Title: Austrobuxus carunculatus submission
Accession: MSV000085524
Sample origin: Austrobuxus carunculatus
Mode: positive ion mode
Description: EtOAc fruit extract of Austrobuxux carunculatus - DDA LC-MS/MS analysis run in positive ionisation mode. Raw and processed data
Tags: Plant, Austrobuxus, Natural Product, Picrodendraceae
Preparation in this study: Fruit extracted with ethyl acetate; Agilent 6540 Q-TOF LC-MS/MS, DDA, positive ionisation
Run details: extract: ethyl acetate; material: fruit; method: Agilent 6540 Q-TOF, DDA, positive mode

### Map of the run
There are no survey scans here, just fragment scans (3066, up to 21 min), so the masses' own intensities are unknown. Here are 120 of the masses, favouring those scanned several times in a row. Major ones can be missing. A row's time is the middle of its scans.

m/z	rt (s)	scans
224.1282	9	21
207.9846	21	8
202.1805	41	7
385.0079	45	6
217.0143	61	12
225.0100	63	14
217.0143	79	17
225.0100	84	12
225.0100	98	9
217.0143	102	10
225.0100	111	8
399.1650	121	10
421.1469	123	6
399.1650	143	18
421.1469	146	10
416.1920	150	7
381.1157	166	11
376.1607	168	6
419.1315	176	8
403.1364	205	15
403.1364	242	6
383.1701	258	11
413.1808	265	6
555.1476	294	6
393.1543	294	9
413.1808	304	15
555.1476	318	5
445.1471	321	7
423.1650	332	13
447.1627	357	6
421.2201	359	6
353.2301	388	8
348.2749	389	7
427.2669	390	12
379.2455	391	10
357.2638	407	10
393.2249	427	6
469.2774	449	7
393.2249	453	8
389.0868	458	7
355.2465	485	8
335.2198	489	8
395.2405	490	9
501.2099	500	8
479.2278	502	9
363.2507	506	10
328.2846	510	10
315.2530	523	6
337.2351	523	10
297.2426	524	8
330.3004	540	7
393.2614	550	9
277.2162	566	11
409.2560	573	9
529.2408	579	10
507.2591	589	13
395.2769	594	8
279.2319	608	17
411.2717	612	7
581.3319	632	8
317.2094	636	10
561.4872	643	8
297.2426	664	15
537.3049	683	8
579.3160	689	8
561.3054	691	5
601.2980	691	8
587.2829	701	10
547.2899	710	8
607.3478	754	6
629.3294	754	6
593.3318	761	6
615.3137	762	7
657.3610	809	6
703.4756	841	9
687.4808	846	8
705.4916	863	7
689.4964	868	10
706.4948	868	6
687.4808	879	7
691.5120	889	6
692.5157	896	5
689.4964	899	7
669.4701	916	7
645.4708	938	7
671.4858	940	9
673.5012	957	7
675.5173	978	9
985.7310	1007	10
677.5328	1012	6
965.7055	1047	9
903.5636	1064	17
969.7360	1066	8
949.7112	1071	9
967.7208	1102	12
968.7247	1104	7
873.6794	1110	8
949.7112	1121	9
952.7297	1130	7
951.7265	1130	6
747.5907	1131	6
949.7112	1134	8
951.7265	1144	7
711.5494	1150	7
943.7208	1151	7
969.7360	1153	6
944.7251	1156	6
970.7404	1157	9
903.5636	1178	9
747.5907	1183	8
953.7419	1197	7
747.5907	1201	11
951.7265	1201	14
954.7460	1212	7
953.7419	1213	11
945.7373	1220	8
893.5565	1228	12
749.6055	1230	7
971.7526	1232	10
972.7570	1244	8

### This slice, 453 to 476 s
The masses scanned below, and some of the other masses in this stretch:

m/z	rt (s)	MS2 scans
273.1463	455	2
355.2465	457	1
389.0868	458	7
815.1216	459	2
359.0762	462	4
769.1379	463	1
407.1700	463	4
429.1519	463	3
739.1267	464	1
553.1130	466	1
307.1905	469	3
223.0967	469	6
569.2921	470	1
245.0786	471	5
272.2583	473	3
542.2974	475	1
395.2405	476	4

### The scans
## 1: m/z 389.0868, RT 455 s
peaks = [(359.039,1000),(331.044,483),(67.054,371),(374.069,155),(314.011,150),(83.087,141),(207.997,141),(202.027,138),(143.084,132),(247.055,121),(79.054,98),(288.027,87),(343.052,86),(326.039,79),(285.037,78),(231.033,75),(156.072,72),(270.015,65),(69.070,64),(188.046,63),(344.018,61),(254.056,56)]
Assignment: Ion formula C19H17O9+; adduct and structure open. (p = 0.93).
Fragment ions:
  67.054: C5H7+
  69.070: C5H9+
  79.054: C6H7+
  143.084: C11H11+
  331.044: C16H11O8+ loss of C3H6O
  359.039: C17H11O9+ loss of C2H6

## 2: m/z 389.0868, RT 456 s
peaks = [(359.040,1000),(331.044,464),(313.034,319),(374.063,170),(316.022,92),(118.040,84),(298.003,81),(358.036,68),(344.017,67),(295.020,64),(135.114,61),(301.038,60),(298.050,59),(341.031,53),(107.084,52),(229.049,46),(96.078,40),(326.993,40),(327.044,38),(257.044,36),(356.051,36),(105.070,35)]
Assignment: Ion C19H17O9+, likely [M+H]+ of C19H16O9; structure open. (p = 0.95).
Candidates for C19H16O9 [M+H]+, with the chance of each:
  COc1cc2c(=O)oc3c(OC)c(OC)c(OC)c4c(=O)oc(c1OC)c2c34 (0.10)
  not listed (0.90)
Fragment ions:
  229.049: C13H9O4+ loss of C6H8O5
  313.034: C16H9O7+ loss of C3H8O2
  331.044: C16H11O8+ loss of C3H6O
  359.040: C17H11O9+ loss of C2H6
  374.063: C18H14O9+•

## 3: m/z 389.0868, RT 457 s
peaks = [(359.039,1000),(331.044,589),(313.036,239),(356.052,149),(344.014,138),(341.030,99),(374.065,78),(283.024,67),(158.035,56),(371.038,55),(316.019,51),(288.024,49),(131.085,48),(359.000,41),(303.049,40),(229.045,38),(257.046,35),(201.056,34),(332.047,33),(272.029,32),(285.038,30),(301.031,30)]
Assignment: Ion C19H17O9+, likely [M+H]+ of C19H16O9; structure open. (p = 0.96).
Candidates for C19H16O9 [M+H]+, with the chance of each:
  COc1cc2c(=O)oc3c(OC)c(OC)c(OC)c4c(=O)oc(c1OC)c2c34 (0.10)
  not listed (0.90)
Fragment ions:
  131.085: C10H11+
  303.049: C15H11O7+ loss of C4H6O2
  331.044: C16H11O8+ loss of C3H6O
  341.030: C17H9O8+
  356.052: C18H12O8+•
  359.039: C17H11O9+ loss of C2H6

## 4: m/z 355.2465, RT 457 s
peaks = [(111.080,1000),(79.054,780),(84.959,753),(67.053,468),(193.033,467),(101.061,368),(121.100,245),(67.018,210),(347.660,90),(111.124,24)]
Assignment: Fragments with one fitting formula: 111.080 C7H11O+, 79.054 C6H7+, 67.018 C4H3O+.

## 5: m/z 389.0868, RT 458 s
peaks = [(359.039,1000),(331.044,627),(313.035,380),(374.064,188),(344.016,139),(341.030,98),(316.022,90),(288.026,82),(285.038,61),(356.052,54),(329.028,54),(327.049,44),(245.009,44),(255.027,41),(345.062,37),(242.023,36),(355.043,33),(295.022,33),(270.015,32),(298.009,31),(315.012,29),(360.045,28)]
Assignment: Ion C19H17O9+, likely [M+H]+ of C19H16O9; structure open. (p = 0.97).
Candidates for C19H16O9 [M+H]+, with the chance of each:
  COc1cc2c(=O)oc3c(OC)c(OC)c(OC)c4c(=O)oc(c1OC)c2c34 (0.10)
  not listed (0.90)
Fragment ions:
  285.038: C15H9O6+ loss of C4H8O3
  313.035: C16H9O7+ loss of C3H8O2
  327.049: C17H11O7+ loss of C2H6O2
  329.028: C16H9O8+ loss of C3H8O
  331.044: C16H11O8+ loss of C3H6O
  341.030: C17H9O8+
  359.039: C17H11O9+ loss of C2H6
  374.064: C18H14O9+•

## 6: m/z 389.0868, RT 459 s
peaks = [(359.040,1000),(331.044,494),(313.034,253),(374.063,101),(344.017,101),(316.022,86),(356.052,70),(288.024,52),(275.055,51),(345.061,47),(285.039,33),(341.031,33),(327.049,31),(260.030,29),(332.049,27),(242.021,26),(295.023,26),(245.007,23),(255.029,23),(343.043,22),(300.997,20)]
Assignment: Ion C19H17O9+, likely [M+H]+ of C19H16O9; structure open. (p = 0.98).
Candidates for C19H16O9 [M+H]+, with the chance of each:
  COc1cc2c(=O)oc3c(OC)c(OC)c(OC)c4c(=O)oc(c1OC)c2c34 (0.10)
  not listed (0.90)
Fragment ions:
  275.055: C14H11O6+ loss of C5H6O3
  313.034: C16H9O7+ loss of C3H8O2
  331.044: C16H11O8+ loss of C3H6O
  345.061: C17H13O8+ loss of C2H4O
  359.040: C17H11O9+ loss of C2H6
  374.063: C18H14O9+•

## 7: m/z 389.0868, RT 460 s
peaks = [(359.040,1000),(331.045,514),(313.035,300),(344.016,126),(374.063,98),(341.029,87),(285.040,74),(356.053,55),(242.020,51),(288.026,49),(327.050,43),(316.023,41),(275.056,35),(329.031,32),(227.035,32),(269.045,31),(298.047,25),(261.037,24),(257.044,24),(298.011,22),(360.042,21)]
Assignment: Ion C19H17O9+, likely [M+H]+ of C19H16O9; structure open. (p = 0.98).
Candidates for C19H16O9 [M+H]+, with the chance of each:
  COc1cc2c(=O)oc3c(OC)c(OC)c(OC)c4c(=O)oc(c1OC)c2c34 (0.10)
  not listed (0.90)
Fragment ions:
  313.035: C16H9O7+ loss of C3H8O2
  327.050: C17H11O7+ loss of C2H6O2
  331.045: C16H11O8+ loss of C3H6O
  341.029: C17H9O8+
  359.040: C17H11O9+ loss of C2H6

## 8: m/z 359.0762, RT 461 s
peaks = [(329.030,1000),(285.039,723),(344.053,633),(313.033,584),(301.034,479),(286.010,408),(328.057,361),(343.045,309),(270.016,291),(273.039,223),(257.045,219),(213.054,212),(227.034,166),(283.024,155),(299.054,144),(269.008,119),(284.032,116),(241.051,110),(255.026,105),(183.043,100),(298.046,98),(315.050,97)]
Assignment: [M+H]+ of C18H14O8; a weak lead is COc1cc2c(=O)oc3c(OC)c(OC)cc4c(=O)oc(c1OC)c2c34 or something close to it. (p = 0.51).
Candidates for C18H14O8 [M+H]+, with the chance of each:
  COc1cc2c(=O)oc3c(OC)c(OC)cc4c(=O)oc(c1OC)c2c34 (0.14)
  not listed (0.86)
Fragment ions:
  183.043: C12H7O2+ loss of C6H8O6
  213.054: C13H9O3+ loss of C5H6O5
  227.034: C13H7O4+ loss of C5H8O4
  257.045: C14H9O5+ loss of C4H6O3
  273.039: C14H9O6+ loss of C4H6O2
  284.032: C15H8O6+•
  285.039: C15H9O6+ loss of C3H6O2
  299.054: C16H11O6+ loss of C2H4O2
  301.034: C15H9O7+ loss of C3H6O
  313.033: C16H9O7+ loss of C2H6O
  315.050: C16H11O7+ loss of C2H4O
  328.057: C17H12O7+•
  329.030: C16H9O8+ loss of C2H6
  343.045: C17H11O8+ loss of CH4
  344.053: C17H12O8+•

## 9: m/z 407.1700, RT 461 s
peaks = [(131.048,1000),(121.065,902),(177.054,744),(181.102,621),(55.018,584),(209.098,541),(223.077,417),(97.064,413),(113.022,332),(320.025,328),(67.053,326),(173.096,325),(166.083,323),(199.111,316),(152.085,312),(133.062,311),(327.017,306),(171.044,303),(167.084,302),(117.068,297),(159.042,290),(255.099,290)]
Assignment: Ion formula C21H27O8+; adduct and structure open. (p = 0.97).
Fragment ions:
  55.018: C3H3O+
  97.064: C6H9O+
  113.022: C5H5O3+
  121.065: C8H9O+
  131.048: C9H7O+
  167.084: C13H11+
  171.044: C11H7O2+
  173.096: C12H13O+
  177.054: C10H9O3+
  181.102: C14H13+
  199.111: C14H15O+

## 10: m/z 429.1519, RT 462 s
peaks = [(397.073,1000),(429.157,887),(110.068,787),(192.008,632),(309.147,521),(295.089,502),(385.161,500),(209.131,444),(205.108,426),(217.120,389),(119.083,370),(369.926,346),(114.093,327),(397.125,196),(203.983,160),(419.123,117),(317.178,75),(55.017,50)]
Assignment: Mass differences fit CH4O to 397.125, CO2 to 385.161.

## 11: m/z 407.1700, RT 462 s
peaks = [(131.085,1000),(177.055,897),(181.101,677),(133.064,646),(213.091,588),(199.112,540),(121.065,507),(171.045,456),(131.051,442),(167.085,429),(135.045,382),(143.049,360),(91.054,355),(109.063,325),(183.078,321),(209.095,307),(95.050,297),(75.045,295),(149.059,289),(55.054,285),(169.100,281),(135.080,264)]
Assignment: Ion C21H27O8+, likely [M+H]+ of C21H26O8; structure open. (p = 0.72).
Fragment ions:
  55.054: C4H7+
  75.045: C3H7O2+
  91.054: C7H7+
  95.050: C6H7O+
  121.065: C8H9O+
  131.085: C10H11+
  133.064: C9H9O+
  135.045: C8H7O2+
  135.080: C9H11O+
  143.049: C10H7O+
  149.059: C9H9O2+
  167.085: C13H11+
  171.045: C11H7O2+
  177.055: C10H9O3+
  181.101: C14H13+
  199.112: C14H15O+
  209.095: C15H13O+ loss of C6H14O7
  213.091: C14H13O2+ loss of C7H14O6

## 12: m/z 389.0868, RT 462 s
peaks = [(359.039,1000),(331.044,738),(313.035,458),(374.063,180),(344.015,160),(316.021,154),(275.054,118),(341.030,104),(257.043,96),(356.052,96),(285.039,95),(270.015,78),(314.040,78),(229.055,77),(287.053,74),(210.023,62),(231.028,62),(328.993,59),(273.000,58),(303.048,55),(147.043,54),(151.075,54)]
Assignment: Ion C19H17O9+, likely [M+H]+ of C19H16O9; structure open. (p = 0.97).
Candidates for C19H16O9 [M+H]+, with the chance of each:
  COc1cc2c(=O)oc3c(OC)c(OC)c(OC)c4c(=O)oc(c1OC)c2c34 (0.10)
  not listed (0.90)
Fragment ions:
  151.075: C9H11O2+
  231.028: C12H7O5+ loss of C7H10O4
  275.054: C14H11O6+ loss of C5H6O3
  285.039: C15H9O6+ loss of C4H8O3
  313.035: C16H9O7+ loss of C3H8O2
  316.021: C15H8O8+•
  331.044: C16H11O8+ loss of C3H6O
  359.039: C17H11O9+ loss of C2H6
  374.063: C18H14O9+•

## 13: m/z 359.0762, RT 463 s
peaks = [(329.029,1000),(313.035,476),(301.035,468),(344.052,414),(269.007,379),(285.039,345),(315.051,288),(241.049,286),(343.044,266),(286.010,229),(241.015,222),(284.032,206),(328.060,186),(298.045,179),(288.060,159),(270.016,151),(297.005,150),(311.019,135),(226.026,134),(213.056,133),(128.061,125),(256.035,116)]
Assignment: Ion C18H15O8+, likely [M+H]+ of C18H14O8; structure open. (p = 0.93).
Candidates for C18H14O8 [M+H]+, with the chance of each:
  COc1cc2c(=O)oc3c(OC)c(OC)cc4c(=O)oc(c1OC)c2c34 (0.13)
  not listed (0.87)
Fragment ions:
  128.061: C10H8+•
  241.049: C14H9O4+ loss of C4H6O4
  284.032: C15H8O6+•
  285.039: C15H9O6+ loss of C3H6O2
  301.035: C15H9O7+ loss of C3H6O
  313.035: C16H9O7+ loss of C2H6O
  329.029: C16H9O8+ loss of C2H6
  343.044: C17H11O8+ loss of CH4
  344.052: C17H12O8+•

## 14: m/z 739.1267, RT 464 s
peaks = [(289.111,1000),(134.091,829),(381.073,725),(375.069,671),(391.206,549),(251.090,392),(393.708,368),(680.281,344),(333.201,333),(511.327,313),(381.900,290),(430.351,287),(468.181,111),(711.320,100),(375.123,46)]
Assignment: Ion formula C36H28NaO16+; adduct and structure open. Another ion of the same compound would help confirm this.

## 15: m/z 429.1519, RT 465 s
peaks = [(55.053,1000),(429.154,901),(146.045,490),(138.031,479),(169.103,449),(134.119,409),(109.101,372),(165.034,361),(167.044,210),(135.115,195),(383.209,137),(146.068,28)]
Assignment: Comes out with scan 11, and together they fit one molecule, C21H26O8, as [M+H]+ there and [M+Na]+ here. The ion is then C21H26NaO8+.
Fragment ions:
  55.053: C4H7+
  109.101: C8H13+
  138.031: C7H6O3+•
  429.154: precursor

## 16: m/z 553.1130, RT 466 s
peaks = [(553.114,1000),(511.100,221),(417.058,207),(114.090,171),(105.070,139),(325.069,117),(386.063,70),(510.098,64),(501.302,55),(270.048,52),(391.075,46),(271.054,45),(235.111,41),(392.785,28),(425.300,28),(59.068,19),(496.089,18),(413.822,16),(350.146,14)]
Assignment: Mass differences fit C2H2O to 511.100. Fragments with one fitting formula: 105.070 C8H9+.

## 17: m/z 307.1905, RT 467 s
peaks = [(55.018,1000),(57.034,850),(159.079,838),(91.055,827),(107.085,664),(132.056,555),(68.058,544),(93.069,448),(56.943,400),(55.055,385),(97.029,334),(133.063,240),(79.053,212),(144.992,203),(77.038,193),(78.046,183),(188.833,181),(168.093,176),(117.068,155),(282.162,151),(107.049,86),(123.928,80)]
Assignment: Ion formula C18H27O4+; adduct and structure open. (p = 0.95).
Candidates for C18H26O4 [M+H]+, with the chance of each:
  C=CC(=O)OCC1CC2CC1C1CC(COC(O)C=C)CC21 (0.05)
  not listed (0.95)
Fragment ions:
  55.018: C3H3O+
  55.055: C4H7+
  57.034: C3H5O+
  77.038: C6H5+
  78.046: C6H6+•
  79.053: C6H7+
  91.055: C7H7+
  93.069: C7H9+
  107.049: C7H7O+
  107.085: C8H11+
  168.093: C13H12+•

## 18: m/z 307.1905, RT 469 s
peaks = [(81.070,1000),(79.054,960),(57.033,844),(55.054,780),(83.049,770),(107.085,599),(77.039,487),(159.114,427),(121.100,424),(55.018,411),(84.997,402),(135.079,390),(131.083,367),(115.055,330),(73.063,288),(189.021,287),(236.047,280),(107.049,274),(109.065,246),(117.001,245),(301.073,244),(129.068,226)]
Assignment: Ion formula C18H27O4+; adduct and structure open. (p = 0.99).
Fragment ions:
  55.018: C3H3O+
  55.054: C4H7+
  57.033: C3H5O+
  77.039: C6H5+
  79.054: C6H7+
  81.070: C6H9+
  83.049: C5H7O+
  107.049: C7H7O+
  107.085: C8H11+
  109.065: C7H9O+ loss of C11H18O3
  115.055: C9H7+ loss of C9H20O4
  121.100: C9H13+ loss of C9H14O4

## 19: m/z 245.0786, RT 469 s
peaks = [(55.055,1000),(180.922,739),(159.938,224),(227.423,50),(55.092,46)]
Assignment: Ion C12H14NaO4+, likely [M+Na]+ of C12H14O4; structure open. (p = 0.93). Class: Benzene and substituted derivatives. Another ion of the same compound would help confirm this.
Fragment ions:
  55.055: C4H7+ loss of C8H7NaO4

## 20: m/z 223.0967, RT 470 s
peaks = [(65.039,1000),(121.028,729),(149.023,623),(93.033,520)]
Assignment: Comes out with scan 19, and together they fit one molecule, C12H14O4, as [M+Na]+ there and [M+H]+ here. [M+H]+ of C12H14O4; best candidate, uncertain: Diethyl phthalate, CCOC(=O)c1ccccc1C(=O)OCC. (p = 0.53). Class: Benzene and substituted derivatives.
Candidates for C12H14O4 [M+H]+, with the chance of each:
  Diethyl phthalate, CCOC(=O)c1ccccc1C(=O)OCC (0.53)
  Monobutyl phthalate, CCCCOC(=O)c1ccccc1C(=O)O (0.06)
  3,3-diethoxy-2-benzofuran-1-one, CCOC1(OCC)OC(=O)c2ccccc21 (0.04)
  not listed (0.37)
Fragment ions:
  65.039: C5H5+ loss of C7H10O4
  93.033: C6H5O+ loss of C6H10O3
  121.028: C7H5O2+ loss of C5H10O2
  149.023: C8H5O3+ loss of C4H10O

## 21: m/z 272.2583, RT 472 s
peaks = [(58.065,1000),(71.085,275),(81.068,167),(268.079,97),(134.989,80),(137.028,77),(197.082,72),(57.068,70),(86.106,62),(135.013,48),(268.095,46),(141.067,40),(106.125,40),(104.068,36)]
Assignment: Ion C16H34NO2+, likely [M+H]+ of C16H33NO2; structure open. A better scan would help confirm this. (p = 0.86).
Candidates, with the chance of each:
  2-(Dodecyldimethylammonio)acetate, CCCCCCCCCCCC[N+](C)(C)CC(=O)[O-] as [M+H]+ (0.29)
  7Z-Tetradecenyl acetate, CCCCCCC=CCCCCCCOC(C)=O as [M+NH4]+ (0.03)
  9E-Tetradecenyl acetate, CCCCC=CCCCCCCCCOC(C)=O as [M+NH4]+ (0.03)
  not listed (0.65)
Fragment ions:
  58.065: C3H8N+
  71.085: C5H11+

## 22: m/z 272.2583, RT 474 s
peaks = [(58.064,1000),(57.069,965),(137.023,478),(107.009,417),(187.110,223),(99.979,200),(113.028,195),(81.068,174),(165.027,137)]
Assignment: Ion C16H34NO2+, likely [M+H]+ of C16H33NO2; structure open.

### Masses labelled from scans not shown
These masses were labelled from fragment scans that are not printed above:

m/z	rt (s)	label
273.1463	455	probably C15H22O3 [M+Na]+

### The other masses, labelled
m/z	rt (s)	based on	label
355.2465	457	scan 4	unknown
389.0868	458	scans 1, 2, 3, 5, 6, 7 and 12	probably C19H16O9 [M+H]+
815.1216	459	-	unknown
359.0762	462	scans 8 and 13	tentatively COc1cc2c(=O)oc3c(OC)c(OC)cc4c(=O)oc(c1OC)c2c34 or an isomer, C18H14O8 [M+H]+
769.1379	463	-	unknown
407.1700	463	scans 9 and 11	probably C21H26O8 [M+H]+
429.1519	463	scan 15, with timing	probably [M+Na]+ of the molecule that gives 407.1700 (C21H26O8)
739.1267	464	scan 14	probably C36H28NaO16+
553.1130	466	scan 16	unknown
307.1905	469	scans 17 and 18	C18H27O4+
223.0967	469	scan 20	tentatively Diethyl phthalate, C12H14O4 [M+H]+, usually a lab contaminant
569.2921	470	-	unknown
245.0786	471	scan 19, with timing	probably [M+Na]+ of the molecule that gives 223.0967 (tentatively Diethyl phthalate), usually a lab contaminant
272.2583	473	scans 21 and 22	probably C16H33NO2 [M+H]+
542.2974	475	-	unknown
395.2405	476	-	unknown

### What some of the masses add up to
- At 463 s, 2 masses probably come from one molecule, C21H26O8: 407.1700 [M+H]+ and 429.1519 [M+Na]+.
- At 469 s, 2 masses probably come from one molecule, tentatively Diethyl phthalate (C12H14O4), usually a lab contaminant: 223.0967 [M+H]+ and 245.0786 [M+Na]+.